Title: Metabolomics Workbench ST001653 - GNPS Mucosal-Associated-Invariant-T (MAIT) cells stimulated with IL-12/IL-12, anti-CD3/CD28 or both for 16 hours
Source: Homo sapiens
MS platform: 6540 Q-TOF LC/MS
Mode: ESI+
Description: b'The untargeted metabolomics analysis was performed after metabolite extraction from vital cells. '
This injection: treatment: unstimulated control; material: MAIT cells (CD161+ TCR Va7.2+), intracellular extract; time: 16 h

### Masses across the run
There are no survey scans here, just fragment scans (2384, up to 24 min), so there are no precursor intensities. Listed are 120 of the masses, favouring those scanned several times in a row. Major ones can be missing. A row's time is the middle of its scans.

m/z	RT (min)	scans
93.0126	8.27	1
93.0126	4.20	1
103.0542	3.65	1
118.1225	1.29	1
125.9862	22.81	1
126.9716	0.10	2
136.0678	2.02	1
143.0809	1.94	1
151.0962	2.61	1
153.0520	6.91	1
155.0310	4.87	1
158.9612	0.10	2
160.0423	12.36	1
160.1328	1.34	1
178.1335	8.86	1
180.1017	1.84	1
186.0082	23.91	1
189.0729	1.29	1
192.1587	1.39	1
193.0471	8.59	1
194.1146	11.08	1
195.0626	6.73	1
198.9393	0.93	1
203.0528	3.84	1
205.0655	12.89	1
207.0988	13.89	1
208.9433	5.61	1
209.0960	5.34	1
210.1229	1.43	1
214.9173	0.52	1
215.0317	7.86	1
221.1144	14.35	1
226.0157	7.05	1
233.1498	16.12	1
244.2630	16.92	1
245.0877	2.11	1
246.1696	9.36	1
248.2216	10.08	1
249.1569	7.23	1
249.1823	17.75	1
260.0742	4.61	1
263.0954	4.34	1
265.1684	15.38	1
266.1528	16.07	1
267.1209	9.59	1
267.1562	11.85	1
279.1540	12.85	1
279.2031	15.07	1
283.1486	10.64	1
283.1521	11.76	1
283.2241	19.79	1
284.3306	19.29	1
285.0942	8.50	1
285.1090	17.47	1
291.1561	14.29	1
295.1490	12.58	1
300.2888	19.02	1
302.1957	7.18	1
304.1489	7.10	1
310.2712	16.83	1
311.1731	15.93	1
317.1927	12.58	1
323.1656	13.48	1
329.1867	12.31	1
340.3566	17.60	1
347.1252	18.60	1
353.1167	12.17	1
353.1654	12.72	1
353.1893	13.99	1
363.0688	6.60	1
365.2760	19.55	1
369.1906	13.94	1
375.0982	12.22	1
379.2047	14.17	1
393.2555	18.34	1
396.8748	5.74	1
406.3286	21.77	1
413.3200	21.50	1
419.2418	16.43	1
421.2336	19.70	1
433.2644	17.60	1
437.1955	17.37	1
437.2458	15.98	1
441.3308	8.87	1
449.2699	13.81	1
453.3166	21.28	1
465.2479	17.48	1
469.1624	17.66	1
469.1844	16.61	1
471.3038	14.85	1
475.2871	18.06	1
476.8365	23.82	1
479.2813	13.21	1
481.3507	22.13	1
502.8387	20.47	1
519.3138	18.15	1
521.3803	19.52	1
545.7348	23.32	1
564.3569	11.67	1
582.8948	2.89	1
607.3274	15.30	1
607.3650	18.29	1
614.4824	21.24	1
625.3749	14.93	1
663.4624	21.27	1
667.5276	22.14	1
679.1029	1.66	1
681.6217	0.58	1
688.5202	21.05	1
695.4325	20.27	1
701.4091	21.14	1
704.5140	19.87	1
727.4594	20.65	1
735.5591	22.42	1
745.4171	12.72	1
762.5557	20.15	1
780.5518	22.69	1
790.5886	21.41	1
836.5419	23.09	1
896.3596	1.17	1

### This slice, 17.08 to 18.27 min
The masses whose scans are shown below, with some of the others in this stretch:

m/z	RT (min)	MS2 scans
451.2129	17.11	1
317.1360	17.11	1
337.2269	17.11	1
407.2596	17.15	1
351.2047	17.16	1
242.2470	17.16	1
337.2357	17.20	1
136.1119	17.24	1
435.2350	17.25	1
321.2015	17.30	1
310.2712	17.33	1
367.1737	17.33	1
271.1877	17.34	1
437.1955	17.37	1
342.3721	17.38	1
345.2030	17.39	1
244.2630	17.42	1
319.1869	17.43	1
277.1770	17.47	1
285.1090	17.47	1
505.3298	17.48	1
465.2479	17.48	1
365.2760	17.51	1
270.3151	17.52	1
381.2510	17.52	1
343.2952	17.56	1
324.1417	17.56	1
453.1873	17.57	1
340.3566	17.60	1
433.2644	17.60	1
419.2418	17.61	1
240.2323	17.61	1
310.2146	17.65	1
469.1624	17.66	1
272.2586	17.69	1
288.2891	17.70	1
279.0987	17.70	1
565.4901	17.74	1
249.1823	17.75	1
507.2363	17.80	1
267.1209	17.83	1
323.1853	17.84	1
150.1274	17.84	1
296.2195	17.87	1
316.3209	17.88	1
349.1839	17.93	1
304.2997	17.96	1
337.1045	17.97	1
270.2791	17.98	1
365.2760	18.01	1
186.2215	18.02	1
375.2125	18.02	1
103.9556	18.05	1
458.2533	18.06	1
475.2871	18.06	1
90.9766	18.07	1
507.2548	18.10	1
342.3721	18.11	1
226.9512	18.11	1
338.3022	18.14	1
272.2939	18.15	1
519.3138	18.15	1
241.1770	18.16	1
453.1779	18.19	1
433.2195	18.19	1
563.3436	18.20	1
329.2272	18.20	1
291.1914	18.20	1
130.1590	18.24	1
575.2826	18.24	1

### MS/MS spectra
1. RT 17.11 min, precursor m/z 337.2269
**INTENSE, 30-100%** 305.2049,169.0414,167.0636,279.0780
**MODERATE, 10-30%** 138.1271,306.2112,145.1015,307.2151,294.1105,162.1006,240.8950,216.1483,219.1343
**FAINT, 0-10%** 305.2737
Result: Losses from the precursor: CH2O to 307.2151. Low-mass fragments fit 145.1015 C11H13+, 138.1271 C9H16N+.

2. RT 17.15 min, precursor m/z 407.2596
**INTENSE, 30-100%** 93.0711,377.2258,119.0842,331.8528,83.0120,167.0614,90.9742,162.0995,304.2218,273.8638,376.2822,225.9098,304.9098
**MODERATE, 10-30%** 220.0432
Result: Low-mass fragments fit 83.0120 C4H3O2+.

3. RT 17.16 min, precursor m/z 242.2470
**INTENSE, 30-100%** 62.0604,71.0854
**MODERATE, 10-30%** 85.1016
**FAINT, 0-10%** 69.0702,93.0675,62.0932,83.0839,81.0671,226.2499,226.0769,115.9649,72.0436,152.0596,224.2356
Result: The ion is C15H32NO+. Confidence 0.98.
Peaks:
- 62.0604 = C2H8NO+
- 69.0702 = C5H9+
- 71.0854 = C5H11+
- 85.1016 = C6H13+
Chance of each structure for C15H31NO [M+H]+:
- 0.13 2-(tridec-1-enylamino)ethanol, CCCCCCCCCCCC=CNCCO
- 0.87 other

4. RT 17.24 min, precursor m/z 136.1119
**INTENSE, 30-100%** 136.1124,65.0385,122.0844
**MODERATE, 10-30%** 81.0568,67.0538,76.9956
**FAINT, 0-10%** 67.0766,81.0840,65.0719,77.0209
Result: The ion is C9H14N+. Confidence 0.92.
Peaks:
- 65.0385 = C5H5+ loss of C4H9N
- 67.0538 = C5H7+ loss of C4H7N
- 136.1124 = C9H14N+ (precursor)

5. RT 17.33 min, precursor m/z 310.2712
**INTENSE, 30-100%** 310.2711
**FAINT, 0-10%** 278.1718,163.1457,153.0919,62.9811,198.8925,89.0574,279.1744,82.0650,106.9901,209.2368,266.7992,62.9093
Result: Best ion formula, uncertain: C17H37NNaO2+. Another ion of the same compound would help confirm this.

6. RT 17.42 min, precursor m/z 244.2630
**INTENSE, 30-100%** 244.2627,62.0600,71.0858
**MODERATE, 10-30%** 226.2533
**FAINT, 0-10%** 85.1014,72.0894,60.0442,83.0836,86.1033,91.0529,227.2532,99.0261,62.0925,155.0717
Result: Likely formula C15H33NO ([M+H]+, ion C15H34NO+). Confidence 0.96.
Peaks:
- 60.0442 = C2H6NO+
- 62.0600 = C2H8NO+
- 71.0858 = C5H11+
- 85.1014 = C6H13+
- 226.2533 = C15H32N+ loss of H2O
- 244.2627 = C15H34NO+ (precursor)
Chance of each structure for C15H33NO [M+H]+:
- 0.20 2-(tridecan-2-ylamino)ethanol, CCCCCCCCCCCC(C)NCCO
- 0.07 1-(tridecan-2-ylamino)ethanol, CCCCCCCCCCCC(C)NC(C)O
- 0.73 other

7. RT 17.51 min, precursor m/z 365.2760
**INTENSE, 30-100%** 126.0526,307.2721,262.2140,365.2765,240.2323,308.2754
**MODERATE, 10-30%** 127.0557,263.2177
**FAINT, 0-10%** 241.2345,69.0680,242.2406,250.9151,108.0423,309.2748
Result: Lauramidopropyl betaine, CCCCCCCCCCCC(=O)NCCC[N+](C)(C)CC(=O)[O-] or a close isomer (C19H38N2O3, [M+Na]+). Confidence 0.91. Likely class: Carboxylic acids and derivatives.
Peaks:
- 126.0526 = C4H9NNaO2+
- 240.2323 = C15H30NO+
- 262.2140 = C15H29NNaO+
- 307.2721 = C17H36N2NaO+ loss of C2H2O2
- 365.2765 = C19H38N2NaO3+ (precursor)

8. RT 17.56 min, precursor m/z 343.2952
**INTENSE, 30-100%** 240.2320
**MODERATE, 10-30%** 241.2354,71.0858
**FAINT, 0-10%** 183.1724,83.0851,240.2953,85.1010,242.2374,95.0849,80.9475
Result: Elutes with scan 7, and together they fit one molecule, C19H38N2O3, as [M+Na]+ there and [M+H]+ here. Level 3: C19H38N2O3 | [M+H]+ | Lauramidopropyl betaine or isomer | CCCCCCCCCCCC(=O)NCCC[N+](C)(C)CC(=O)[O-] The spectrum does not place double bonds or branches. Belongs to Organic acids and derivatives / Carboxylic acids and derivatives.
Peaks:
- 71.0858 = C5H11+
- 83.0851 = C6H11+
- 85.1010 = C6H13+
- 95.0849 = C7H11+
- 240.2320 = C15H30NO+

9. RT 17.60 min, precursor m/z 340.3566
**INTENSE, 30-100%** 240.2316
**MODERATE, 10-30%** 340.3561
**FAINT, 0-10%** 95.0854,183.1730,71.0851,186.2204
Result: Likely formula C22H45NO ([M+H]+, ion C22H46NO+). Confidence 0.86.
Peaks:
- 240.2316 = C15H30NO+
- 340.3561 = C22H46NO+ (precursor)
Chance of each structure:
- 0.05 CCCCCCCCCC[N+](C)(C)CCCCCCCCC(C)=O as [M]+ (in silico)
- 0.03 Docosanamide, CCCCCCCCCCCCCCCCCCCCCC(N)=O as [M+H]+
- 0.03 N-dodecyldecanamide, CCCCCCCCCCCCNC(=O)CCCCCCCCC as [M+H]+
- 0.89 other

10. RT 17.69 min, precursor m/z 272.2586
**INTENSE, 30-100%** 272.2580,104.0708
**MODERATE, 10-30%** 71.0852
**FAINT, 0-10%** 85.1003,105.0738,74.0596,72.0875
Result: The ion is C16H34NO2+. Confidence 1.00.
Peaks:
- 71.0852 = C5H11+
- 85.1003 = C6H13+
- 104.0708 = C4H10NO2+
- 272.2580 = C16H34NO2+ (precursor)

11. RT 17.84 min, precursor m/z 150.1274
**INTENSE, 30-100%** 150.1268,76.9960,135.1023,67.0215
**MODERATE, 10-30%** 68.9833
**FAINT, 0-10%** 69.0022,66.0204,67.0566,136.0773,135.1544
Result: Best ion formula, uncertain: C10H16N+. Much of the strong signal is not assigned to this ion.

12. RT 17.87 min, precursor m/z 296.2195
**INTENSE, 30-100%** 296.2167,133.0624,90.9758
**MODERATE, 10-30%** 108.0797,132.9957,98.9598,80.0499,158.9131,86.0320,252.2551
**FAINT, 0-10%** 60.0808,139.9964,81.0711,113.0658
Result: Low-mass fragments fit 108.0797 C7H10N+, 80.0499 C5H6N+, 60.0808 C3H10N+.

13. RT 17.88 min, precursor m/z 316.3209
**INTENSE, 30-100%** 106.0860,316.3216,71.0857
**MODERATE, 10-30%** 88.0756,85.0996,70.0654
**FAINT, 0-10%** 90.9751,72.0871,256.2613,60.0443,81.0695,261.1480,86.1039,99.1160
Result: Likely formula C19H41NO2 ([M+H]+, ion C19H42NO2+). Confidence 0.89.
Peaks:
- 60.0443 = C2H6NO+
- 70.0654 = C4H8N+
- 71.0857 = C5H11+
- 81.0695 = C6H9+
- 88.0756 = C4H10NO+
- 99.1160 = C7H15+
- 106.0860 = C4H12NO2+
- 316.3216 = C19H42NO2+ (precursor)
Chance of each structure:
- 0.19 2-[2-hydroxyethyl(pentadecyl)amino]ethanol, CCCCCCCCCCCCCCCN(CCO)CCO as [M+H]+
- 0.15 FA 19:0, CCCCCCCCCCCCCCCCCCC(=O)O as [M+NH4]+
- 0.12 Methyl stearate, CCCCCCCCCCCCCCCCCC(=O)OC as [M+NH4]+
- 0.54 other

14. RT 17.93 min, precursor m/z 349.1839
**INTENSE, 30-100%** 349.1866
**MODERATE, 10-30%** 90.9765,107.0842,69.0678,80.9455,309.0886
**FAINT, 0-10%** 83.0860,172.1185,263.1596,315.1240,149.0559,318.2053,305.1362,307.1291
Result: Low-mass fragments fit 172.1185 C6H14N5O+, 83.0860 C6H11+.

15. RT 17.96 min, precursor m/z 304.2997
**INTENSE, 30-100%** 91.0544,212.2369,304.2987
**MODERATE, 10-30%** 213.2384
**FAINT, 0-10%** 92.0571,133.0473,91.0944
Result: Benzododecinium, CCCCCCCCCCCC[N+](C)(C)Cc1ccccc1 or a close isomer (C21H38N, [M]+). Confidence 0.92. Likely class: Benzene and substituted derivatives.
Peaks:
- 91.0544 = C7H7+
- 212.2369 = C14H30N+ loss of C7H8
- 304.2987 = C21H38N+ (precursor)

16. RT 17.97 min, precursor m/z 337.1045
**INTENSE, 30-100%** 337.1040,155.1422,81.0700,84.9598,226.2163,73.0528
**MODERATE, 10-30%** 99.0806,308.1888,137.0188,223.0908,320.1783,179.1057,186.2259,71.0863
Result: Low-mass fragments fit 99.0806 C6H11O+, 81.0700 C6H9+, 71.0863 C5H11+.

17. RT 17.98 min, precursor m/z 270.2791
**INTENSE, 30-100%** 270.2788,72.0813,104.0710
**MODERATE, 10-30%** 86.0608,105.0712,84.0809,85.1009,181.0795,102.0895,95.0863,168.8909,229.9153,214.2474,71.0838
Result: Best ion formula, uncertain: C17H36NO+.

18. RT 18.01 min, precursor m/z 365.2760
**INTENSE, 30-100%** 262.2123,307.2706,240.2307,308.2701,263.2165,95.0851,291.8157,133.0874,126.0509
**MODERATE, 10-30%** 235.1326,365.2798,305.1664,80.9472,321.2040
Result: Lauramidopropyl betaine, CCCCCCCCCCCC(=O)NCCC[N+](C)(C)CC(=O)[O-] or a close isomer (C19H38N2O3, [M+Na]+).

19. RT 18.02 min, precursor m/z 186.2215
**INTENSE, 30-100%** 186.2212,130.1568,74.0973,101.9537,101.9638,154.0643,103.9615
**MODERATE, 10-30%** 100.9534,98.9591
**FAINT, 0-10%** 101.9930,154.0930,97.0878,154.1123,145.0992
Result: The ion is C12H28N+. This scan alone may not settle the call. Much of the strong signal is not assigned to this ion.

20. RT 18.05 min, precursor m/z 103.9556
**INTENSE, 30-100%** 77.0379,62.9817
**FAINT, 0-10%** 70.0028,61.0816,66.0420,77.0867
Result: Likely inorganic or metal-containing ion. This scan alone may not settle the call. Confidence 0.78.

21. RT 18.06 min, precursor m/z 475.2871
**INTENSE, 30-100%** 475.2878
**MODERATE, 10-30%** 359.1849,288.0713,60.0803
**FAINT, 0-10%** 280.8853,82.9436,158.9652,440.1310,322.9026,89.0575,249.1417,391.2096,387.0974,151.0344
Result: Low-mass fragments fit 60.0803 C3H10N+.

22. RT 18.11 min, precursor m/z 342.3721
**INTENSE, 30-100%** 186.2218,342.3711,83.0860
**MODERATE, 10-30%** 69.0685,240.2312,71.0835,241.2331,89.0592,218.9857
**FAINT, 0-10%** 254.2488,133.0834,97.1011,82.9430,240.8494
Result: Best ion formula, uncertain: C22H48NO+. Confidence 0.53.
Peaks:
- 83.0860 = C6H11+
- 97.1011 = C7H13+
- 186.2218 = C12H28N+
- 342.3711 = C22H48NO+ (precursor)

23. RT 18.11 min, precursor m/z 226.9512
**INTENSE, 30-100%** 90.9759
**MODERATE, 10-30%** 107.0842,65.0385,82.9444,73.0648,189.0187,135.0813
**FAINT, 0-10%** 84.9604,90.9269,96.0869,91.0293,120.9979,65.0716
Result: Not annotated.

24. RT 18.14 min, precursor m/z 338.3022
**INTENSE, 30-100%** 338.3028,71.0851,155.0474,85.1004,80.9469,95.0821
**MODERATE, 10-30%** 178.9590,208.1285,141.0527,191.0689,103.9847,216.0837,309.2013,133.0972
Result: The ion is C19H41NNaO2+. Another ion of the same compound would help confirm this.

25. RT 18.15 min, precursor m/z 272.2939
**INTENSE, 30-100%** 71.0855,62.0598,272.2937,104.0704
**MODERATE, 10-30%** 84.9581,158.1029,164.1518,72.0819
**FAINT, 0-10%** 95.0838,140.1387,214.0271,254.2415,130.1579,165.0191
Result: Best ion formula, uncertain: C17H38NO+. This scan alone may not settle the call. Confidence 0.74.
Peaks:
- 62.0598 = C2H8NO+
- 71.0855 = C5H11+
- 130.1579 = C8H20N+
- 272.2937 = C17H38NO+ (precursor)

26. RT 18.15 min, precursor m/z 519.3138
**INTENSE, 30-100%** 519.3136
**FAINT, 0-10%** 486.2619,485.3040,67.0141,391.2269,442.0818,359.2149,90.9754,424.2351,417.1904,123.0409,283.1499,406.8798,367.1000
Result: Best ion formula, uncertain: C24H48NaO10+. Another ion of the same compound would help confirm this.

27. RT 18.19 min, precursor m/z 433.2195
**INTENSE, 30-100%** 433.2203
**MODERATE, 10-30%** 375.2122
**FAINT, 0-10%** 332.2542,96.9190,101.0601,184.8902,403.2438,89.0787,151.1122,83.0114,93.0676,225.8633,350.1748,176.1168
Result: Best ion formula, uncertain: C22H34NaO7+.

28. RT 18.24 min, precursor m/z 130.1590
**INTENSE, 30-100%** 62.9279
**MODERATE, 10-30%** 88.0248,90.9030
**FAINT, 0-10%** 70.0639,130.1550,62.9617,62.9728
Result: Best ion formula, uncertain: C8H20N+. Much of the strong signal is not assigned to this ion.

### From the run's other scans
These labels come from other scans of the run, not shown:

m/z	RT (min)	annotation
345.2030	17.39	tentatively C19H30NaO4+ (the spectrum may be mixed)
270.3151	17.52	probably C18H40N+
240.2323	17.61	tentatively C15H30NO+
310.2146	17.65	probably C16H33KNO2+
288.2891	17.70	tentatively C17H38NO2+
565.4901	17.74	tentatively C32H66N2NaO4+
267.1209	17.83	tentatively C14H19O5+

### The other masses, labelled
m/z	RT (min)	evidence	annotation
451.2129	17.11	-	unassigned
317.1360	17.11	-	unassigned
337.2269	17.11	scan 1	unassigned
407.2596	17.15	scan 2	unassigned
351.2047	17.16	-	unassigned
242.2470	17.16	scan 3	C15H32NO+
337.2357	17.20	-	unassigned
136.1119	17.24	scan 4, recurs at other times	C9H14N+ (perhaps background, or a peak's tail)
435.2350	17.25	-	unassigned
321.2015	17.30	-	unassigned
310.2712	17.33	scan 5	tentatively C17H37NNaO2+
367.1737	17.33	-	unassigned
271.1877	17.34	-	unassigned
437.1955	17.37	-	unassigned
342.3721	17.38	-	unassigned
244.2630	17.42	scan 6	probably C15H33NO [M+H]+
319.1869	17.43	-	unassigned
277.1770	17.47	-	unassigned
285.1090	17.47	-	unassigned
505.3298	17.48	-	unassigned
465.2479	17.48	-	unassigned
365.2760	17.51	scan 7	Lauramidopropyl betaine or an isomer, C19H38N2O3 [M+Na]+, usually a lab contaminant
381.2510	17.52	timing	probably [M+K]+ of the molecule that gives 365.2760 (Lauramidopropyl betaine or an isomer), usually a lab contaminant
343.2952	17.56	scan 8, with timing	probably [M+H]+ of the molecule that gives 365.2760 (Lauramidopropyl betaine or an isomer), usually a lab contaminant
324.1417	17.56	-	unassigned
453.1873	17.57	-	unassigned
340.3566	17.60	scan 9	probably C22H45NO [M+H]+
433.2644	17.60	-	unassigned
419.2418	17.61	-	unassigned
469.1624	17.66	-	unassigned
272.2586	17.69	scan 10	C16H34NO2+
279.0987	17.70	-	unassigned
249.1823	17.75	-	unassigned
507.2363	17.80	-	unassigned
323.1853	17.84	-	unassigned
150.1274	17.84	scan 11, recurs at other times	tentatively C10H16N+ (the spectrum may be mixed) (perhaps background, or a peak's tail)
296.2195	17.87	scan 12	unassigned
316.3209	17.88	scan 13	probably C19H41NO2 [M+H]+
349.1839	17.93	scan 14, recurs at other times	unassigned (perhaps background, or a peak's tail)
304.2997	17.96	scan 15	Benzododecinium or an isomer, C21H38N [M]+, usually a lab contaminant
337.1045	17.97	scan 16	unassigned
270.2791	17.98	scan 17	tentatively C17H36NO+
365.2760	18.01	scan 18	likely Lauramidopropyl betaine or an isomer, C19H38N2O3 [M+Na]+, usually a lab contaminant
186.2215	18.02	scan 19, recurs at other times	probably C12H28N+ (the spectrum may be mixed) (perhaps background, or a peak's tail)
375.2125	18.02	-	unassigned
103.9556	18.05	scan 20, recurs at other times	probably an inorganic or metal-containing ion (perhaps background, or a peak's tail)
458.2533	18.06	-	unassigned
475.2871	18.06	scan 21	unassigned
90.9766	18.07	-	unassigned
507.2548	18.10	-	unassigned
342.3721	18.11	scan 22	tentatively C22H48NO+
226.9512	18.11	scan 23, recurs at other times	unassigned (perhaps background, or a peak's tail)
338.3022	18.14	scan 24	probably C19H41NNaO2+
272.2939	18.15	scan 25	tentatively C17H38NO+
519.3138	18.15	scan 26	tentatively C24H48NaO10+
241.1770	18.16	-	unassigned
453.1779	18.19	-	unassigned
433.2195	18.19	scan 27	tentatively C22H34NaO7+
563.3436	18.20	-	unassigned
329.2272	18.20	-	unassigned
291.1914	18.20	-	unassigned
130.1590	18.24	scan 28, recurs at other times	tentatively C8H20N+ (the spectrum may be mixed) (perhaps background, or a peak's tail)
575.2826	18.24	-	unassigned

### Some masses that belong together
- At 17.51 min, 3 masses probably come from one molecule, Lauramidopropyl betaine or an isomer (C19H38N2O3), usually a lab contaminant: 365.2760 [M+Na]+, 343.2952 [M+H]+ and 381.2510 [M+K]+.